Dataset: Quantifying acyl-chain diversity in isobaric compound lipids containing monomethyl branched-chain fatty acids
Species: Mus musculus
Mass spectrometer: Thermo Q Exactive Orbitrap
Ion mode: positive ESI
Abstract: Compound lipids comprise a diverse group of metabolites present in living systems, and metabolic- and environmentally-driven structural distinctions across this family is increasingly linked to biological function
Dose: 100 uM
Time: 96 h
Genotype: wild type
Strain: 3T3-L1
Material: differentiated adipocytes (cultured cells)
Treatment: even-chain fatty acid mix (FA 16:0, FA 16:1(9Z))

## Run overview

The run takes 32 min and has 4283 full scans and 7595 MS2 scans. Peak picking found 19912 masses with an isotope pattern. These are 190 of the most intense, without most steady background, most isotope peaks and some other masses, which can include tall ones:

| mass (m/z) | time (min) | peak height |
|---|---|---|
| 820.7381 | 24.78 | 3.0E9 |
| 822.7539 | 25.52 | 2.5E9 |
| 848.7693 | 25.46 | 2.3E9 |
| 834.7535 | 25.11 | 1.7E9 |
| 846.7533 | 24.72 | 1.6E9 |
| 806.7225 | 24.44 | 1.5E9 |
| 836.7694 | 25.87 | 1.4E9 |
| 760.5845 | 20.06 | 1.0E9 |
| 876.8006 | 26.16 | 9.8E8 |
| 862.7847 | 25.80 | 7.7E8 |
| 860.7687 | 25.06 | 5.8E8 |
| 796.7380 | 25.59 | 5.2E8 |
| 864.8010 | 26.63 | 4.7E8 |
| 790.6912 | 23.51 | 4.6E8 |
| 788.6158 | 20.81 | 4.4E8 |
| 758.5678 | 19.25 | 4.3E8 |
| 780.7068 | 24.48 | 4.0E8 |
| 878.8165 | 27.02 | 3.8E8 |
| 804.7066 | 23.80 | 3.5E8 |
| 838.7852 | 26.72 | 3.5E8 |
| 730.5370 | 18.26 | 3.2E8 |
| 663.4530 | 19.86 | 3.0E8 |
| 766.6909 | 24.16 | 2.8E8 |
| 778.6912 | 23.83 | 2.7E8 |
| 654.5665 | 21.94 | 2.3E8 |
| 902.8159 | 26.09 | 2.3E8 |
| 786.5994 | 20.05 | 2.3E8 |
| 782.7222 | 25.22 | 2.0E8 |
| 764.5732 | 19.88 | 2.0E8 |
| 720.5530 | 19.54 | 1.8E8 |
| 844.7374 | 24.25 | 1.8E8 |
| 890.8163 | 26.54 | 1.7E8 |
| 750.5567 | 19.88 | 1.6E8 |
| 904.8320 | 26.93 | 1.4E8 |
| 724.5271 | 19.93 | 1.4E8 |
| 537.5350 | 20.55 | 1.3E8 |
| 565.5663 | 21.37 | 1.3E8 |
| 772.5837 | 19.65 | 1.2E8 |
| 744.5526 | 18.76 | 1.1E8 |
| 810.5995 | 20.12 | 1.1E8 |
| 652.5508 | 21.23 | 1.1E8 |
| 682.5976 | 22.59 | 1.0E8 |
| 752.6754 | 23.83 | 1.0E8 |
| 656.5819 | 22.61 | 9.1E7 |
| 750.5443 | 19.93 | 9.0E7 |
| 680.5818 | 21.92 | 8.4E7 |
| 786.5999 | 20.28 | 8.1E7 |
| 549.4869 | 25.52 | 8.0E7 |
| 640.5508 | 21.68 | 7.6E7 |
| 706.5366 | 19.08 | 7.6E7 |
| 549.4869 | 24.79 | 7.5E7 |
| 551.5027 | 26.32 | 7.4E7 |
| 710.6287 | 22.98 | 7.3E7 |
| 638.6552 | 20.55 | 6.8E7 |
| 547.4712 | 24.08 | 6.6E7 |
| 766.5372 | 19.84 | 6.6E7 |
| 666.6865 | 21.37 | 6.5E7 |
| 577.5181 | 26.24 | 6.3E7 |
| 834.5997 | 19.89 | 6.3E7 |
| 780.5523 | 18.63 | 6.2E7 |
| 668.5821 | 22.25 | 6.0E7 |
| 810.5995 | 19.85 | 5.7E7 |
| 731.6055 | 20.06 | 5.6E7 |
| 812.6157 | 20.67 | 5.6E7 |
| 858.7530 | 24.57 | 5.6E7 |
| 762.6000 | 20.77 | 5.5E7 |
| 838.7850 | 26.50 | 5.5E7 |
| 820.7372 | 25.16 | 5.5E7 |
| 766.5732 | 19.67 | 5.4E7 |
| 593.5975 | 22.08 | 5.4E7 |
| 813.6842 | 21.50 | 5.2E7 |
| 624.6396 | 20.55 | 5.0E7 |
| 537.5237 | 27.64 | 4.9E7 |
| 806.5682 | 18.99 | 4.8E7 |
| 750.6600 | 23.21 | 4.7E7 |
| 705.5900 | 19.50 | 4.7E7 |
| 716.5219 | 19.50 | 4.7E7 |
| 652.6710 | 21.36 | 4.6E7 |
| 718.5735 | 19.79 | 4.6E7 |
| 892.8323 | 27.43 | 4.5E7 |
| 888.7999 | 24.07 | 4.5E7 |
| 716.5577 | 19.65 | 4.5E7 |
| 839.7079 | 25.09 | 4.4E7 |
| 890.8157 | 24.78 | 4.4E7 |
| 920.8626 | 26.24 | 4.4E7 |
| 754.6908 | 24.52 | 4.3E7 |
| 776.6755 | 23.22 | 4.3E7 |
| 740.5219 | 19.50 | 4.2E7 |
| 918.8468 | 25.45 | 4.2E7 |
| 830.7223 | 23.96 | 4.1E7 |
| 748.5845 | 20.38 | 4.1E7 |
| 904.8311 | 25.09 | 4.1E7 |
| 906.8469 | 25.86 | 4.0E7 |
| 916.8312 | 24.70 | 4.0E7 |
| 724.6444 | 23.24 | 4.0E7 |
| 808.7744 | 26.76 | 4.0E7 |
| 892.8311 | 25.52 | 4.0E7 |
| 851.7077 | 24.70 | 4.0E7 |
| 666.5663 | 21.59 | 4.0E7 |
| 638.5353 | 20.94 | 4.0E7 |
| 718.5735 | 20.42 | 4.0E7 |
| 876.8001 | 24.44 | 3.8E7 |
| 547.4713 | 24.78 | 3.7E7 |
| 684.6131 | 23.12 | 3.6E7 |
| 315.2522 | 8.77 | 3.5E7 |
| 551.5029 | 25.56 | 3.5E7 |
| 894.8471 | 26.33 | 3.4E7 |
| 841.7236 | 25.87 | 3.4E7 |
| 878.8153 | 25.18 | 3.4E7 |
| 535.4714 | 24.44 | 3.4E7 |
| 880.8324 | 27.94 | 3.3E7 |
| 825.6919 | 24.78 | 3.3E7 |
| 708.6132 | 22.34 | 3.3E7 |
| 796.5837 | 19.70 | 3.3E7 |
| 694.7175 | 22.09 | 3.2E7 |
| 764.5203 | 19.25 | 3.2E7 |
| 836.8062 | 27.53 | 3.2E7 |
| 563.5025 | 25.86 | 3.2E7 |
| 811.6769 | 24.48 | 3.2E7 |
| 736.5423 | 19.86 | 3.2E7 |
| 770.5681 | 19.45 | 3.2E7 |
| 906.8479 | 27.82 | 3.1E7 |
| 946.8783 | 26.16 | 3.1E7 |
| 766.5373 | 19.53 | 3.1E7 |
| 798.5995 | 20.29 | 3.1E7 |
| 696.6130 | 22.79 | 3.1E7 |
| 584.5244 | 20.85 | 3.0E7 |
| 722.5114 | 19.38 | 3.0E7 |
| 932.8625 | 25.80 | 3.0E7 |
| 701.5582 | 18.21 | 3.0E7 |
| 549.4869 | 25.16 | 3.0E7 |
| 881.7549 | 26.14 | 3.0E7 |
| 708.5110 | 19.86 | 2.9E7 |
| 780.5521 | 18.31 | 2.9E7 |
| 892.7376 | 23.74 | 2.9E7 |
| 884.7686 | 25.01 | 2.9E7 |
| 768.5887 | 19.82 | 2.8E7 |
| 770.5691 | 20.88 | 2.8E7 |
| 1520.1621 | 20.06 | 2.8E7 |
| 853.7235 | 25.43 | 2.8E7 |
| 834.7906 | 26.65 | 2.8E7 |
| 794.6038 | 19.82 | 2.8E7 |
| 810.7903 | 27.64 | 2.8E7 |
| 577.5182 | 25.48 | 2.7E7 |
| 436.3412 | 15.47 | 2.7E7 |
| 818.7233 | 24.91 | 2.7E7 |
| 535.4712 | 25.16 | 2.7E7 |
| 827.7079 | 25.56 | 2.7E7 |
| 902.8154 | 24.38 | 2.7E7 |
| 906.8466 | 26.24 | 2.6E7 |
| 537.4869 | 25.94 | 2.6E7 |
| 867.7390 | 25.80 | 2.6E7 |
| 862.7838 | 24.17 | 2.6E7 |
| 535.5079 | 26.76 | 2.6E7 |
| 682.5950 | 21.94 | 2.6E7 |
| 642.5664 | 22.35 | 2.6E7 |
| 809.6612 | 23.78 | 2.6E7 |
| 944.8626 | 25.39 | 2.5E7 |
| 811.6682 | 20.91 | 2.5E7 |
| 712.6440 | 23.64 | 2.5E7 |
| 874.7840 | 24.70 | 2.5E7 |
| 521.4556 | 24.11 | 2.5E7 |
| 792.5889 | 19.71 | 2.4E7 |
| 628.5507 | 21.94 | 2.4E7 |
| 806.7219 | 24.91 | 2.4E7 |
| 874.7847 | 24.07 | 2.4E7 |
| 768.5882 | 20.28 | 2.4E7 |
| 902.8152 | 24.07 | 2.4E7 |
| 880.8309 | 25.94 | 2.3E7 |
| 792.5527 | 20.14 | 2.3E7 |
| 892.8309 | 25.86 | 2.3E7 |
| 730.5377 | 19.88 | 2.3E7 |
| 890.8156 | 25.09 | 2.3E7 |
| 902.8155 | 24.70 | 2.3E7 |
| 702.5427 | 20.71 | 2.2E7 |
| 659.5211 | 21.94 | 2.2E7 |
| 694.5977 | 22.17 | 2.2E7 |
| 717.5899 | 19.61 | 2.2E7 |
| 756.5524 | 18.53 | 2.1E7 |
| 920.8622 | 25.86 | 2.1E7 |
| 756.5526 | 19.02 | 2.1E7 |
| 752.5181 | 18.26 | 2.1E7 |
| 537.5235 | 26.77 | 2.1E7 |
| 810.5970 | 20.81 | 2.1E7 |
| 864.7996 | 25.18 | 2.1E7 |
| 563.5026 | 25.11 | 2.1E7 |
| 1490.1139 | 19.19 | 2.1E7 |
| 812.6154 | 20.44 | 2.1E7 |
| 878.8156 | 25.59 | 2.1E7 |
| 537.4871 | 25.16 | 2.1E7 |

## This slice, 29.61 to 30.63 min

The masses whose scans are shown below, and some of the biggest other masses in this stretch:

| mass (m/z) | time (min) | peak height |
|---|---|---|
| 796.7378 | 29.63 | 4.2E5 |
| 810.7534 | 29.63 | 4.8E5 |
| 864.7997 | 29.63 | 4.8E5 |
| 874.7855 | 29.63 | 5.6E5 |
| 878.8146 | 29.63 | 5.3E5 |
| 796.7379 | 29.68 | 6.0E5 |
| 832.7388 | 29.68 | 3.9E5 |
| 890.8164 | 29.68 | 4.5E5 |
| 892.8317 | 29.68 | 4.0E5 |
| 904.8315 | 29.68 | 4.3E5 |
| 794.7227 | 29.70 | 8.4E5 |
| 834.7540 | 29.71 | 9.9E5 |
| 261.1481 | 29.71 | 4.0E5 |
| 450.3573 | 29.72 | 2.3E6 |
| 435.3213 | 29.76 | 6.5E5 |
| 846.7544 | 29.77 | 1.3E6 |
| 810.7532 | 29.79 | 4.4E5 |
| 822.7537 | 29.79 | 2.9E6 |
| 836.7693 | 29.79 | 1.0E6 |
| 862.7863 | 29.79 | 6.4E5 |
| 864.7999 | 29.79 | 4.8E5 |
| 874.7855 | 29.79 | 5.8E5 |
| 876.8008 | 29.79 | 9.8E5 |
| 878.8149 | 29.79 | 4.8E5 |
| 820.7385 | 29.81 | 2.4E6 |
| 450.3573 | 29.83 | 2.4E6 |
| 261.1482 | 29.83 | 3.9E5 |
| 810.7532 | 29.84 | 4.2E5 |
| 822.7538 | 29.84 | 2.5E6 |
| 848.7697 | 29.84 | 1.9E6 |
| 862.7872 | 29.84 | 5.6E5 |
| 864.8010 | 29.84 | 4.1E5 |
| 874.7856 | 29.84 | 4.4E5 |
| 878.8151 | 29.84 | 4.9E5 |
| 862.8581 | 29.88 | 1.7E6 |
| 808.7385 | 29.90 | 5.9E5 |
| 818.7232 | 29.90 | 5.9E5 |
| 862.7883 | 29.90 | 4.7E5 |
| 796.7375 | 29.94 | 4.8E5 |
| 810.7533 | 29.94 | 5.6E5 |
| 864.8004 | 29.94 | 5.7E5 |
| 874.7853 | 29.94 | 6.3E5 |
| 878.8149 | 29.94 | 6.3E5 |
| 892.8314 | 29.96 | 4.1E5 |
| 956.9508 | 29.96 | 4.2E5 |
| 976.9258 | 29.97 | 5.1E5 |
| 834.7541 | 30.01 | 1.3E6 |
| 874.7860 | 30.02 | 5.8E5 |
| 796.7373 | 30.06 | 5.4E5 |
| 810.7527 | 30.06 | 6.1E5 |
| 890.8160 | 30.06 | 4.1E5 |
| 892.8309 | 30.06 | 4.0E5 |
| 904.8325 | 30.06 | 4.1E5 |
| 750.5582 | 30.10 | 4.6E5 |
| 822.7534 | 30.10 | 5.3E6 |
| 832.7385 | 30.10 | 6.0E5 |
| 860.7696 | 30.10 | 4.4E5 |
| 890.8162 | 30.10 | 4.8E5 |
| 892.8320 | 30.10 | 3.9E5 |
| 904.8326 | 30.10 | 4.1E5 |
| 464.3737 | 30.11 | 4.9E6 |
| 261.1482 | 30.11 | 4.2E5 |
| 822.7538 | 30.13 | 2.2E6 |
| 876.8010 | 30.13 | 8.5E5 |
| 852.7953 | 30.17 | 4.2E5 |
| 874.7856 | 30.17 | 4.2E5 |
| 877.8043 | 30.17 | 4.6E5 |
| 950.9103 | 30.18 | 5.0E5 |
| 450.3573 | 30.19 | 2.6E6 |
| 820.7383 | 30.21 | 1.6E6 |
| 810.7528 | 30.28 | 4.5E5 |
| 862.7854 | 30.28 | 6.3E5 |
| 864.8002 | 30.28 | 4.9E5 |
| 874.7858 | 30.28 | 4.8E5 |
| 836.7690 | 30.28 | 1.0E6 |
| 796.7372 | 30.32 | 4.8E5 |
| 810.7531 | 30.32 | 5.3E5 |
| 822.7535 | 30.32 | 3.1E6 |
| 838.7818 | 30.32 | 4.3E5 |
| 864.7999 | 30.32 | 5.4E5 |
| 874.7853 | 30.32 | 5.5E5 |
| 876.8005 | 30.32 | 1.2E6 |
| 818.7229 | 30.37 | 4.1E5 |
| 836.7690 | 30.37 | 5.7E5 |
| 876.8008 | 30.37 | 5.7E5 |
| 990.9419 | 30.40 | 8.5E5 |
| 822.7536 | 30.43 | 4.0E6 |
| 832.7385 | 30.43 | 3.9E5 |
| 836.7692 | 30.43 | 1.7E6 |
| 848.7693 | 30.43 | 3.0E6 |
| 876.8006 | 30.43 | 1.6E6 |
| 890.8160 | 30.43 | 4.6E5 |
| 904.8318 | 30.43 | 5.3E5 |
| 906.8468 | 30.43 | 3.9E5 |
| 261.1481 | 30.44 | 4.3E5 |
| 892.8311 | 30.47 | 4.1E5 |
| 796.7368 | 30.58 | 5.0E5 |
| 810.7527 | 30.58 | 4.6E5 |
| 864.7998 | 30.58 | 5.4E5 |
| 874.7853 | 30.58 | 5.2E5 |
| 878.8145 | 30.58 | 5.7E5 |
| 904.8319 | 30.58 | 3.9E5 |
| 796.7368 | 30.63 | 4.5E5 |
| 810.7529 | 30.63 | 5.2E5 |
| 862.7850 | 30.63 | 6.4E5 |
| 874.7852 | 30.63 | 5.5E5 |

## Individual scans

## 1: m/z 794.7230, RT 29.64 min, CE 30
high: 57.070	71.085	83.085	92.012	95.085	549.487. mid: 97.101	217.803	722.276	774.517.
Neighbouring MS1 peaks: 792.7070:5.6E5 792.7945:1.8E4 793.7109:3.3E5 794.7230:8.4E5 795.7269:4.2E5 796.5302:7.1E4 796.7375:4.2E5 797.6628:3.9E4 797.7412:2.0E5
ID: Composition C49H96NO6+; not identified further. Estimated probability 0.91.
Fragment ions:
549.487: C35H65O4+
97.101: C7H13+
95.085: C7H11+
83.085: C6H11+
71.085: C5H11+
57.070: C4H9+

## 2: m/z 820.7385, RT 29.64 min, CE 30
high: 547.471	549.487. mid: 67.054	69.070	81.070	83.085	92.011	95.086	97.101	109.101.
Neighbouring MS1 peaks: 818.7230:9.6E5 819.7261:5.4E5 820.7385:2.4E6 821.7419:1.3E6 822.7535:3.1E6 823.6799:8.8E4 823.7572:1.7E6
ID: Lipid: TG 48:2 (C51H94O6, [M+NH4]+). Sum composition; the individual chains are not resolved.
Fragment ions:
549.487: C35H65O4+
547.471: C35H63O4+
109.101: C8H13+
97.101: C7H13+
95.086: C7H11+
83.085: C6H11+
81.070: C6H9+
69.070: C5H9+
67.054: C5H7+

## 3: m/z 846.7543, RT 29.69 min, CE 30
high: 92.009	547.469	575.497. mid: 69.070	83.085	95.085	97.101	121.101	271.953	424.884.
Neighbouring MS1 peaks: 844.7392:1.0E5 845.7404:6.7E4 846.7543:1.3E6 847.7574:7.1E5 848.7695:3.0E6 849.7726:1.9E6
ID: Tentative composition C53H100NO6+. Much of the strong signal is not assigned to this ion.

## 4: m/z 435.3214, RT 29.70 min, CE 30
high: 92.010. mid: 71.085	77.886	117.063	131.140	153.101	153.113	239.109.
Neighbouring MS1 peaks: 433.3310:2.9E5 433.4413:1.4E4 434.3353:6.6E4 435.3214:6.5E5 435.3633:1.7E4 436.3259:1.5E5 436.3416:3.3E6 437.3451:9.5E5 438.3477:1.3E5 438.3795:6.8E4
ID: Low-mass fragments fit 153.113 C7H13N4+, 71.085 C5H11+. Formula: undetermined. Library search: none.

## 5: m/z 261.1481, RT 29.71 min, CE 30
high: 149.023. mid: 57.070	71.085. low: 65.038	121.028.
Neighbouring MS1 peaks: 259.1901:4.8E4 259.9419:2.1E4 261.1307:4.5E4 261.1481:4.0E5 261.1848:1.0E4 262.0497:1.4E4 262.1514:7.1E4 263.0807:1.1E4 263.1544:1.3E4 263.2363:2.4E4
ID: Composition C16H21O3+; not identified further. Estimated probability 1.00. Class: Benzene and substituted derivatives.
Fragment ions:
149.023: C8H5O3+
71.085: C5H11+
57.070: C4H9+

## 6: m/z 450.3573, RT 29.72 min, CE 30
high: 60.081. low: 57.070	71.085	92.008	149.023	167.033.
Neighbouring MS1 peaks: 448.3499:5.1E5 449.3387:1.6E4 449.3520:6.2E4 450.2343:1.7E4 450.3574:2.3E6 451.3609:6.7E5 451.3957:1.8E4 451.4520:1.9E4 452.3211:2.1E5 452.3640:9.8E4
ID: Composition C27H48NO4+; not identified further. Estimated probability 0.97.
Fragment ions:
149.023: C8H5O3+
60.081: C3H10N+

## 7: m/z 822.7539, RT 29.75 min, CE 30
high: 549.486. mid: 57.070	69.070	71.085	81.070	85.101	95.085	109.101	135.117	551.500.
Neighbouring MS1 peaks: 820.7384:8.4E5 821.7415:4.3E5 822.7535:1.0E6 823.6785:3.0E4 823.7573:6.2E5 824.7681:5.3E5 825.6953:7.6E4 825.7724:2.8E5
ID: Level 3: TG 48:1 | C51H96O6 | [M+NH4]+.
Fragment ions:
551.500: C35H67O4+
549.486: C35H65O4+
135.117: C10H15+
109.101: C8H13+
95.085: C7H11+
85.101: C6H13+
81.070: C6H9+
71.085: C5H11+
69.070: C5H9+
57.070: C4H9+

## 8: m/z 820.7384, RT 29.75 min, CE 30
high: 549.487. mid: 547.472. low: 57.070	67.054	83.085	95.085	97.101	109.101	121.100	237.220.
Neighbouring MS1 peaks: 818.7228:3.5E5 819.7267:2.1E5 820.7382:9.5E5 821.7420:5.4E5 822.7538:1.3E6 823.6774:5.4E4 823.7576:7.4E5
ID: Lipid: TG 48:2 (C51H94O6, [M+NH4]+).
Fragment ions:
549.487: C35H65O4+
547.472: C35H63O4+
237.220: C16H29O+
121.100: C9H13+
109.101: C8H13+
97.101: C7H13+
95.085: C7H11+
83.085: C6H11+
67.054: C5H7+
57.070: C4H9+

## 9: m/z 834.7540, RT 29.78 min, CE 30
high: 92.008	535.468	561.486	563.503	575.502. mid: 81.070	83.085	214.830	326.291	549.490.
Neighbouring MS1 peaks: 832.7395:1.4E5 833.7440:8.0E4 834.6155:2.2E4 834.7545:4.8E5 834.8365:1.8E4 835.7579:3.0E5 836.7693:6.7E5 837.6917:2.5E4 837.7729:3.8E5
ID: Level 3: TG 49:2 | C52H96O6 | [M+NH4]+. Sum composition; the individual chains are not resolved.
Fragment ions:
575.502: C37H67O4+
563.503: C36H67O4+
561.486: C36H65O4+
83.085: C6H11+
81.070: C6H9+

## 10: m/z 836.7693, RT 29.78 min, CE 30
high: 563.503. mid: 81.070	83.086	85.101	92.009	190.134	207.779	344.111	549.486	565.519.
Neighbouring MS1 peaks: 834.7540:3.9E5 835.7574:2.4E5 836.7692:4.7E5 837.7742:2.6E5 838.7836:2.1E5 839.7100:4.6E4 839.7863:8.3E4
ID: Composition C52H102NO6+; not identified further. Estimated probability 0.99. Class: Glycerolipids.
Fragment ions:
565.519: C36H69O4+
563.503: C36H67O4+
549.486: C35H65O4+
190.134: C13H18O+•
85.101: C6H13+
83.086: C6H11+
81.070: C6H9+

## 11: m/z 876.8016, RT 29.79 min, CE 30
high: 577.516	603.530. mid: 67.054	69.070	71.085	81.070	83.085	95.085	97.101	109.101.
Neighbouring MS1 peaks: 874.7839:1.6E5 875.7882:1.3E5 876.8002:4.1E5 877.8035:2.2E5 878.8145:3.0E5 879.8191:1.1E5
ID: Composition C55H106NO6+; not identified further. Estimated probability 0.99. Class: Glycerolipids.
Fragment ions:
577.516: C37H69O4+
109.101: C8H13+
97.101: C7H13+
95.085: C7H11+
83.085: C6H11+
81.070: C6H9+
71.085: C5H11+
69.070: C5H9+
67.054: C5H7+

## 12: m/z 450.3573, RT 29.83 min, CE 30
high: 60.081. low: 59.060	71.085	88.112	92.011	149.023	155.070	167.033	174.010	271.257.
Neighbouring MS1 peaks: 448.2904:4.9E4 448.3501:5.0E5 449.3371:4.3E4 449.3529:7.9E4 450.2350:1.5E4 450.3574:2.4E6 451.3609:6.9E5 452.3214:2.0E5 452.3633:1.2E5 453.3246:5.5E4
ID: Composition C27H48NO4+; not identified further. Estimated probability 0.97.
Fragment ions:
149.023: C8H5O3+
60.081: C3H10N+

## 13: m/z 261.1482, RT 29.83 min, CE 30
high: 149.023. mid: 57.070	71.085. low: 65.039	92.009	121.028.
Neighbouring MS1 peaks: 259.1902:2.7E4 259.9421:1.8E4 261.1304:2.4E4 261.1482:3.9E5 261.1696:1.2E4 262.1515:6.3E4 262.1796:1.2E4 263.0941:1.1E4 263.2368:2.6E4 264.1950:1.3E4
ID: Composition C16H21O3+; not identified further. Estimated probability 1.00. Class: Benzene and substituted derivatives.
Fragment ions:
149.023: C8H5O3+
71.085: C5H11+
57.070: C4H9+

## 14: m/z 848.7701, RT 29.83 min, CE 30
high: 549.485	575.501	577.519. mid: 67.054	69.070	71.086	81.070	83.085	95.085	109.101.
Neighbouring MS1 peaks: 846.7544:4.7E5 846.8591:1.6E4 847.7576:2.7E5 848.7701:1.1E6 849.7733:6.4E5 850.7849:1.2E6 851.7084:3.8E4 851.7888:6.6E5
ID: Lipid: TG 50:2 (C53H98O6, [M+NH4]+). Only the total of carbons and double bonds is known.
Fragment ions:
577.519: C37H69O4+
575.501: C37H67O4+
549.485: C35H65O4+
109.101: C8H13+
95.085: C7H11+
83.085: C6H11+
81.070: C6H9+
71.086: C5H11+
69.070: C5H9+
67.054: C5H7+

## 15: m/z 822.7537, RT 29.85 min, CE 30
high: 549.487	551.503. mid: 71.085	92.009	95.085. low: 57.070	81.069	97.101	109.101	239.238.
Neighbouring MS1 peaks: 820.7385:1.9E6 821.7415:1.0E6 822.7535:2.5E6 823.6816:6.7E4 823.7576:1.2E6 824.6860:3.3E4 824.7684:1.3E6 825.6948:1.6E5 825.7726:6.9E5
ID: triacylglycerol; TG 48:1; C51H96O6; [M+NH4]+.
Fragment ions:
551.503: C35H67O4+
549.487: C35H65O4+
109.101: C8H13+
97.101: C7H13+
95.085: C7H11+
81.069: C6H9+
71.085: C5H11+
57.070: C4H9+

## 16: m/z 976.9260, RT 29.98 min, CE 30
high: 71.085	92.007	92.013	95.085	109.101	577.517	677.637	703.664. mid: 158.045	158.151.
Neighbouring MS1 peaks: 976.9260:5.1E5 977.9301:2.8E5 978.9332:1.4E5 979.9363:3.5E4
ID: Tentative composition C62H122NO6+. Estimated probability 0.89. Class: Glycerolipids.
Fragment ions:
577.517: C37H69O4+
158.045: C6H8NO4+
109.101: C8H13+
95.085: C7H11+
71.085: C5H11+

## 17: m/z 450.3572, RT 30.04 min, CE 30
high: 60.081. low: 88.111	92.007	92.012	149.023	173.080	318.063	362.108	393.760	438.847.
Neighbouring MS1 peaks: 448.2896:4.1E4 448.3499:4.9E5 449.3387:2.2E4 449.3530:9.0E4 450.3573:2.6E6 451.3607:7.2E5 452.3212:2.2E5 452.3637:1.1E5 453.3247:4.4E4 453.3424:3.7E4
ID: Tentative composition C27H48NO4+. A better scan would help confirm this. Estimated probability 0.87.
Fragment ions:
149.023: C8H5O3+
60.081: C3H10N+

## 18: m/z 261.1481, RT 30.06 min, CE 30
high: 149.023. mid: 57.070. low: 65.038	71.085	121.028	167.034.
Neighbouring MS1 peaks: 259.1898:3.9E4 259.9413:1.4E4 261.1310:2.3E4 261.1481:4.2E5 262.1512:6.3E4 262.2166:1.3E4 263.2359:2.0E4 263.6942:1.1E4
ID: Composition C16H21O3+; not identified further. Estimated probability 1.00. Class: Benzene and substituted derivatives.
Fragment ions:
149.023: C8H5O3+
121.028: C7H5O2+
71.085: C5H11+
57.070: C4H9+

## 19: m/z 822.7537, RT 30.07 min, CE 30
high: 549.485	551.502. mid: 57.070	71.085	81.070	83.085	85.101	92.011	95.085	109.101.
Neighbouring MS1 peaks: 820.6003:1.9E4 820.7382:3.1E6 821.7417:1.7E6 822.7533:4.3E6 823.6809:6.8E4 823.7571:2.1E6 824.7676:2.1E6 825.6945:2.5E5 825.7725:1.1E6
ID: triacylglycerol; TG 48:1; C51H96O6; [M+NH4]+.
Fragment ions:
551.502: C35H67O4+
549.485: C35H65O4+
109.101: C8H13+
95.085: C7H11+
85.101: C6H13+
83.085: C6H11+
81.070: C6H9+
71.085: C5H11+
57.070: C4H9+

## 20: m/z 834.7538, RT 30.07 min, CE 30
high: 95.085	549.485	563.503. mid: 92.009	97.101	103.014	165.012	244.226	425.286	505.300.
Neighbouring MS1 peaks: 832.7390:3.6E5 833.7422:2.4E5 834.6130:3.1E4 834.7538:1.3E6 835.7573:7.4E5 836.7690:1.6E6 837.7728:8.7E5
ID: Composition C52H100NO6+; not identified further. Estimated probability 0.97. Class: Glycerolipids.
Fragment ions:
563.503: C36H67O4+
549.485: C35H65O4+
244.226: C14H30NO2+
97.101: C7H13+
95.085: C7H11+

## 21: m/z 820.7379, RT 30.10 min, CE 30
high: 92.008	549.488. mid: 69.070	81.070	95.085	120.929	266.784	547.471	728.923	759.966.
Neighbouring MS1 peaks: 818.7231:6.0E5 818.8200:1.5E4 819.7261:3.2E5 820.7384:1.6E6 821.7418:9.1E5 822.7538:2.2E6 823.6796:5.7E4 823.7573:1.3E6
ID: triacylglycerol; TG 48:2; C51H94O6; [M+NH4]+. Sum composition; the individual chains are not resolved.
Fragment ions:
549.488: C35H65O4+
547.471: C35H63O4+
95.085: C7H11+
81.070: C6H9+
69.070: C5H9+

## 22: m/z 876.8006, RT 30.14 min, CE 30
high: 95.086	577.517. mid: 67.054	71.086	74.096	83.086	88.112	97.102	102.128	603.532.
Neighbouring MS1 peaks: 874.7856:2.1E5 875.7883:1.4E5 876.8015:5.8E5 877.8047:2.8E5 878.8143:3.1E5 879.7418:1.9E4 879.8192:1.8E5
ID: Composition C55H106NO6+; not identified further. Estimated probability 1.00. Class: Glycerolipids.
Fragment ions:
603.532: C39H71O4+
577.517: C37H69O4+
97.102: C7H13+
95.086: C7H11+
83.086: C6H11+
71.086: C5H11+
67.054: C5H7+

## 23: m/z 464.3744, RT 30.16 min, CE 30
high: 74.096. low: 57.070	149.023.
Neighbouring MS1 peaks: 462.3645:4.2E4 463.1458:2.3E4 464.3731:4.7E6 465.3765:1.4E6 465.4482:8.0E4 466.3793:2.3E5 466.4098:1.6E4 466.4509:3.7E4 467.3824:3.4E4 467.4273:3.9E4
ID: Tentative composition C28H50NO4+. Estimated probability 0.78.
Fragment ions:
74.096: C4H12N+

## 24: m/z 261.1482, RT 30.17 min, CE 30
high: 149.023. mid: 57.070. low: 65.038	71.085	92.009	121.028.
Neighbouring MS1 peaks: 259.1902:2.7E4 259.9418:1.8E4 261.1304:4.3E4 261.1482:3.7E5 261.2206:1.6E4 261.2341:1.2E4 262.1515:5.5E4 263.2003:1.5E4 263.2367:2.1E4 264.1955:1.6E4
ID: Composition C16H21O3+; not identified further. Estimated probability 1.00. Class: Benzene and substituted derivatives.
Fragment ions:
149.023: C8H5O3+
71.085: C5H11+
57.070: C4H9+

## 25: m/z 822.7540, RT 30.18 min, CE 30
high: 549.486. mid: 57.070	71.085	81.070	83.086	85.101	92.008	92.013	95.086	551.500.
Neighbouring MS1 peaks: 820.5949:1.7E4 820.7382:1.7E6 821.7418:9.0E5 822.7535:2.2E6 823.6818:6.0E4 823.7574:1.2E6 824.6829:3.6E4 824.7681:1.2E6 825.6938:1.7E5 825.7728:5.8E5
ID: Level 3: TG 48:1 | C51H96O6 | [M+NH4]+.
Fragment ions:
551.500: C35H67O4+
549.486: C35H65O4+
95.086: C7H11+
85.101: C6H13+
83.086: C6H11+
81.070: C6H9+
71.085: C5H11+
57.070: C4H9+

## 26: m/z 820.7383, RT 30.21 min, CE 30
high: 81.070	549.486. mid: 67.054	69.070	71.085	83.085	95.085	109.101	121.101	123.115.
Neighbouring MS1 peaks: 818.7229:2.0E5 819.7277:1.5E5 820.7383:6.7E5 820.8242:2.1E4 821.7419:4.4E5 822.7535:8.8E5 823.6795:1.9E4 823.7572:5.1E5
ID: Tentative composition C51H98NO6+.
Fragment ions:
549.486: C35H65O4+
121.101: C9H13+
109.101: C8H13+
95.085: C7H11+
83.085: C6H11+
81.070: C6H9+
71.085: C5H11+
69.070: C5H9+
67.054: C5H7+

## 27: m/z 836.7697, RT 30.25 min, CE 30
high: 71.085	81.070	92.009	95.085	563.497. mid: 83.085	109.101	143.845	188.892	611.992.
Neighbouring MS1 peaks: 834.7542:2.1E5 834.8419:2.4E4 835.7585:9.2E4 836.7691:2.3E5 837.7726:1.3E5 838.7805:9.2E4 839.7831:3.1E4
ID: Tentative composition C52H102NO6+.
Fragment ions:
109.101: C8H13+
95.085: C7H11+
83.085: C6H11+
81.070: C6H9+
71.085: C5H11+

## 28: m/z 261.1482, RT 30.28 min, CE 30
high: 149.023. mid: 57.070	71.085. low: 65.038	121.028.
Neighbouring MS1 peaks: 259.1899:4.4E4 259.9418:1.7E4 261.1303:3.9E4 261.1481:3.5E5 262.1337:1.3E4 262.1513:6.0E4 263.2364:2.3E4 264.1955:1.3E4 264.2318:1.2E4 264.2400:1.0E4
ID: Composition C16H21O3+; not identified further. Estimated probability 1.00. Class: Benzene and substituted derivatives.
Fragment ions:
149.023: C8H5O3+
71.085: C5H11+
57.070: C4H9+

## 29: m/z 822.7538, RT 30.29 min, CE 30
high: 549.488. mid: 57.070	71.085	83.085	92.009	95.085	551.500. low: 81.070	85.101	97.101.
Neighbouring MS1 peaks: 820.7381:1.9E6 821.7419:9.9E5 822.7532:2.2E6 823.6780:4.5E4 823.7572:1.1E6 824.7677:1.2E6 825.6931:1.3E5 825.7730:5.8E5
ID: Lipid: TG 48:1 (C51H96O6, [M+NH4]+).
Fragment ions:
549.488: C35H65O4+
97.101: C7H13+
95.085: C7H11+
85.101: C6H13+
83.085: C6H11+
81.070: C6H9+
71.085: C5H11+
57.070: C4H9+

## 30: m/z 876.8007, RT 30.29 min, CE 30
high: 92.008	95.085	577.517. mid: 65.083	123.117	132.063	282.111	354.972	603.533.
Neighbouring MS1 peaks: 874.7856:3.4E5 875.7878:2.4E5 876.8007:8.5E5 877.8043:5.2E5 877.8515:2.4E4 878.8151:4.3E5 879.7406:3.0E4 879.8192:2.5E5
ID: Level 3: TG 52:2 | C55H102O6 | [M+NH4]+. Only the total of carbons and double bonds is known.
Fragment ions:
603.533: C39H71O4+
577.517: C37H69O4+
123.117: C9H15+
95.085: C7H11+

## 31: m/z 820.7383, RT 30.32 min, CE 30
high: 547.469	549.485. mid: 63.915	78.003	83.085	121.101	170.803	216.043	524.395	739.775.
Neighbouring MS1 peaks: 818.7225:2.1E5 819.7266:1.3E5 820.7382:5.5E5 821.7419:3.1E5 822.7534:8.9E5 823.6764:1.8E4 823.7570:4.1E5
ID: [M+NH4]+ of TG 48:2, C51H94O6 (rule-based lipid annotation). Only the total of carbons and double bonds is known.
Fragment ions:
549.485: C35H65O4+
547.469: C35H63O4+
121.101: C9H13+
83.085: C6H11+

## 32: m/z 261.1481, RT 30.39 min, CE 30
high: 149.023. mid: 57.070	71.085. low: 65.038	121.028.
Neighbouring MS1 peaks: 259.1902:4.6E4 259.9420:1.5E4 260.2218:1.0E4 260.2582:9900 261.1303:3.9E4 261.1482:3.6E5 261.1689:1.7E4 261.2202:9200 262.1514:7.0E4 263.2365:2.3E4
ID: Composition C16H21O3+; not identified further. Estimated probability 1.00. Class: Benzene and substituted derivatives.
Fragment ions:
149.023: C8H5O3+
71.085: C5H11+
57.070: C4H9+

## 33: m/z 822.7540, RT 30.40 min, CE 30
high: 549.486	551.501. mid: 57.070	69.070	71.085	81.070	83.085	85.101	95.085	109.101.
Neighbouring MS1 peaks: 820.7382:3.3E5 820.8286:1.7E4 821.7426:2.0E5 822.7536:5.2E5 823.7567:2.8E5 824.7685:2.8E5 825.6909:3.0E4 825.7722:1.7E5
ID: [M+NH4]+ of TG 48:1, C51H96O6 (rule-based lipid annotation).
Fragment ions:
551.501: C35H67O4+
549.486: C35H65O4+
109.101: C8H13+
95.085: C7H11+
85.101: C6H13+
83.085: C6H11+
81.070: C6H9+
71.085: C5H11+
69.070: C5H9+
57.070: C4H9+

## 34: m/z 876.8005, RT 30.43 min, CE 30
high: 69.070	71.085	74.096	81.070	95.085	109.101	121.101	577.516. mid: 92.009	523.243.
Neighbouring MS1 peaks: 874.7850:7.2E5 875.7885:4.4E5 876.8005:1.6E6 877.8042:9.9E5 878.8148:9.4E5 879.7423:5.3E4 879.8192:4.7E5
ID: Composition C55H106NO6+; not identified further. Estimated probability 1.00. Class: Glycerolipids.
Fragment ions:
577.516: C37H69O4+
121.101: C9H13+
109.101: C8H13+
95.085: C7H11+
81.070: C6H9+
71.085: C5H11+
69.070: C5H9+

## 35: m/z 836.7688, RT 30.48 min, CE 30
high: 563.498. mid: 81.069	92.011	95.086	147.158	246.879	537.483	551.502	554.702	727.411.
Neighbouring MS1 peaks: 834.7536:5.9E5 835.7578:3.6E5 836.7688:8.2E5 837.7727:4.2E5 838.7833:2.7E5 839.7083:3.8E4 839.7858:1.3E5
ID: Lipid: TG 49:1 (C52H98O6, [M+NH4]+). Only the total of carbons and double bonds is known.
Fragment ions:
551.502: C35H67O4+
95.086: C7H11+
81.069: C6H9+

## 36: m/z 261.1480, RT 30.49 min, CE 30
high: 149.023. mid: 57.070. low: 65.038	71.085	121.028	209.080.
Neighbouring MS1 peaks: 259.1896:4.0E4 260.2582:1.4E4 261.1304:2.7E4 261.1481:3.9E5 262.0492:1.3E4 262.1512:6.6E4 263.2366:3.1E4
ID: Composition C16H21O3+; not identified further. Estimated probability 1.00. Class: Benzene and substituted derivatives.
Fragment ions:
149.023: C8H5O3+
71.085: C5H11+
57.070: C4H9+

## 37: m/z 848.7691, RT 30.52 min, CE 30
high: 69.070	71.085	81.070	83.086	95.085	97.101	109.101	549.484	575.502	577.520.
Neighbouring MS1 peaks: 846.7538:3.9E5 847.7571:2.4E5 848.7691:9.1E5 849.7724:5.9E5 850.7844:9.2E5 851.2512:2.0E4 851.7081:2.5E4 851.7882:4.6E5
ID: Composition C53H102NO6+; not identified further. Estimated probability 1.00. Class: Glycerolipids.
Fragment ions:
575.502: C37H67O4+
109.101: C8H13+
97.101: C7H13+
95.085: C7H11+
83.086: C6H11+
81.070: C6H9+
71.085: C5H11+
69.070: C5H9+

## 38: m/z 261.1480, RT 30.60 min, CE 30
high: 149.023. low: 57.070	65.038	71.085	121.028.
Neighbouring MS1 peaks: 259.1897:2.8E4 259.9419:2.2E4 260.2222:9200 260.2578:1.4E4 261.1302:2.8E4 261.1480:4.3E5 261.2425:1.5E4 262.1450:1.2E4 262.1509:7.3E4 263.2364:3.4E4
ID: Composition C16H21O3+; not identified further. Estimated probability 1.00. Class: Benzene and substituted derivatives.
Fragment ions:
149.023: C8H5O3+
71.085: C5H11+
57.070: C4H9+

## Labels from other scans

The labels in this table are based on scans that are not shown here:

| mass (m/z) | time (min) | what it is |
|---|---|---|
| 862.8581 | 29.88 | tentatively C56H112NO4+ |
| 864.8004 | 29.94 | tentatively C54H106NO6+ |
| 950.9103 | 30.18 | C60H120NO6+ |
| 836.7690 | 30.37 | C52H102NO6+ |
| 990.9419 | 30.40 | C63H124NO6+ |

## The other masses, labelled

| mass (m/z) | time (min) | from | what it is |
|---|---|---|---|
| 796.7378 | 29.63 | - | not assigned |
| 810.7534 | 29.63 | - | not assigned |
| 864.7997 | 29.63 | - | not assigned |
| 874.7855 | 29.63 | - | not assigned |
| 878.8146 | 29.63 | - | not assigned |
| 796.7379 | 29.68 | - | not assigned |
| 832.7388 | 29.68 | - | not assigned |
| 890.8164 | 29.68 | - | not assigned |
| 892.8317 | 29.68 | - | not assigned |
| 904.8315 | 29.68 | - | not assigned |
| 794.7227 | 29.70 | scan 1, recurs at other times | C49H96NO6+ (perhaps background, or a peak's tail) |
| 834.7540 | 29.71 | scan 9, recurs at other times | TG 49:2, C52H96O6 [M+NH4]+ (perhaps background, or a peak's tail) |
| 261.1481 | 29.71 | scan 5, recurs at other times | C16H21O3+ (perhaps background, or a peak's tail) |
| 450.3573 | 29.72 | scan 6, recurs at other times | C27H48NO4+ (perhaps background, or a peak's tail) |
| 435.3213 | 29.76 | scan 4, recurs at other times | not assigned (perhaps background, or a peak's tail) |
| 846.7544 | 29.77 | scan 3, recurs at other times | tentatively C53H100NO6+ (the spectrum may be mixed) (perhaps background, or a peak's tail) |
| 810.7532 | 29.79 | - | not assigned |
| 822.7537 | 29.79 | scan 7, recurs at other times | TG 48:1, C51H96O6 [M+NH4]+ (perhaps background, or a peak's tail) |
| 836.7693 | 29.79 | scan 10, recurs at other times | C52H102NO6+ (perhaps background, or a peak's tail) |
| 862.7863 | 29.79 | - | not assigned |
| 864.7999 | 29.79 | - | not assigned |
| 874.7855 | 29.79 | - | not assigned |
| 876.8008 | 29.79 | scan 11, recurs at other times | C55H106NO6+ (perhaps background, or a peak's tail) |
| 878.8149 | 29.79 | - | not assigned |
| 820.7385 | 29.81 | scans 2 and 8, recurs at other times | TG 48:2, C51H94O6 [M+NH4]+ (perhaps background, or a peak's tail) |
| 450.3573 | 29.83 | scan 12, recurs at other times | C27H48NO4+ (perhaps background, or a peak's tail) |
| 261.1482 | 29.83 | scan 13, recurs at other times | C16H21O3+ (perhaps background, or a peak's tail) |
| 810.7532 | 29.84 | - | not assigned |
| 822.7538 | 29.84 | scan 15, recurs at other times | TG 48:1, C51H96O6 [M+NH4]+ (perhaps background, or a peak's tail) |
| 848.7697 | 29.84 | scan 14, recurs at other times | TG 50:2, C53H98O6 [M+NH4]+ (perhaps background, or a peak's tail) |
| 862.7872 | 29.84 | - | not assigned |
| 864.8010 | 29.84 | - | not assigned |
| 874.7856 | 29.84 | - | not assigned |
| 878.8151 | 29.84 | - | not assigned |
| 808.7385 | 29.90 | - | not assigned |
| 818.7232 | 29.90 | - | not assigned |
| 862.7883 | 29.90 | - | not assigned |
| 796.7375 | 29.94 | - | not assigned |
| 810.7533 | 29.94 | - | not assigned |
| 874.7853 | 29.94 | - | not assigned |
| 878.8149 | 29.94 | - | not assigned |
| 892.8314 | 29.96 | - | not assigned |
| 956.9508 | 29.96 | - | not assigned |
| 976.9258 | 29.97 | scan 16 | tentatively C62H122NO6+ |
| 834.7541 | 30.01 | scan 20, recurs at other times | C52H100NO6+ (perhaps background, or a peak's tail) |
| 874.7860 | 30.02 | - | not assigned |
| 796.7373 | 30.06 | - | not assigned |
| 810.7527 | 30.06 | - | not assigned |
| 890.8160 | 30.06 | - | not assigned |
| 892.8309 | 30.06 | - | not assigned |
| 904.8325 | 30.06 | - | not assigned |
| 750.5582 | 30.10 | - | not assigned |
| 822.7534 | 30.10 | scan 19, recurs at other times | TG 48:1, C51H96O6 [M+NH4]+ (perhaps background, or a peak's tail) |
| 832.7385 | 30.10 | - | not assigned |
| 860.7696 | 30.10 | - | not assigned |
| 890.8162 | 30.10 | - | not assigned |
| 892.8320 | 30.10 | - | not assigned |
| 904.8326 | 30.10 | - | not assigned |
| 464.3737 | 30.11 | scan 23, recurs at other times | tentatively C28H50NO4+ (perhaps background, or a peak's tail) |
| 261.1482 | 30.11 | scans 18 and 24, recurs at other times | C16H21O3+ (perhaps background, or a peak's tail) |
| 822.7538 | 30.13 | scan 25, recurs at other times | TG 48:1, C51H96O6 [M+NH4]+ (perhaps background, or a peak's tail) |
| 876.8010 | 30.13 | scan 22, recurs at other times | C55H106NO6+ (perhaps background, or a peak's tail) |
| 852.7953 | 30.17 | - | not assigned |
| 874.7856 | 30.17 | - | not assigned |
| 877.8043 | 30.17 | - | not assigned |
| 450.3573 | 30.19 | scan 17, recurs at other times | tentatively C27H48NO4+ (perhaps background, or a peak's tail) |
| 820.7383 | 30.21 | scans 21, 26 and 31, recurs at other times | TG 48:2, C51H94O6 [M+NH4]+ (perhaps background, or a peak's tail) |
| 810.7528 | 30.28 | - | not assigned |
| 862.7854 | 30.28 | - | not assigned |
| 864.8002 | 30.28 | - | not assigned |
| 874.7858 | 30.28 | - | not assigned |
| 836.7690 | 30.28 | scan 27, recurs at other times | tentatively C52H102NO6+ (perhaps background, or a peak's tail) |
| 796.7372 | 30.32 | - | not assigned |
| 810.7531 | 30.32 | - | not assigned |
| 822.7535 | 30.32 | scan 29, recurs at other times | TG 48:1, C51H96O6 [M+NH4]+ (perhaps background, or a peak's tail) |
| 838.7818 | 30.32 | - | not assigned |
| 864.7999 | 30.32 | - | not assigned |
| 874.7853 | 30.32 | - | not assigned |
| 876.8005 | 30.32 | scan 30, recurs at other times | TG 52:2, C55H102O6 [M+NH4]+ (perhaps background, or a peak's tail) |
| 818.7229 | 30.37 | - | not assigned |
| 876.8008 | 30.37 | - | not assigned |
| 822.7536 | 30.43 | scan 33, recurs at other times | TG 48:1, C51H96O6 [M+NH4]+ (perhaps background, or a peak's tail) |
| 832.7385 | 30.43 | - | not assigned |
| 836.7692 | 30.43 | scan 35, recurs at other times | TG 49:1, C52H98O6 [M+NH4]+ (perhaps background, or a peak's tail) |
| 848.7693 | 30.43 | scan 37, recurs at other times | C53H102NO6+ (perhaps background, or a peak's tail) |
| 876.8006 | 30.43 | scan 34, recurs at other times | C55H106NO6+ (perhaps background, or a peak's tail) |
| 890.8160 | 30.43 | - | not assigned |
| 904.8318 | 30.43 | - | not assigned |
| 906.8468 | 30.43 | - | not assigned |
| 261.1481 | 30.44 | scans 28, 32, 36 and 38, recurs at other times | C16H21O3+ (perhaps background, or a peak's tail) |
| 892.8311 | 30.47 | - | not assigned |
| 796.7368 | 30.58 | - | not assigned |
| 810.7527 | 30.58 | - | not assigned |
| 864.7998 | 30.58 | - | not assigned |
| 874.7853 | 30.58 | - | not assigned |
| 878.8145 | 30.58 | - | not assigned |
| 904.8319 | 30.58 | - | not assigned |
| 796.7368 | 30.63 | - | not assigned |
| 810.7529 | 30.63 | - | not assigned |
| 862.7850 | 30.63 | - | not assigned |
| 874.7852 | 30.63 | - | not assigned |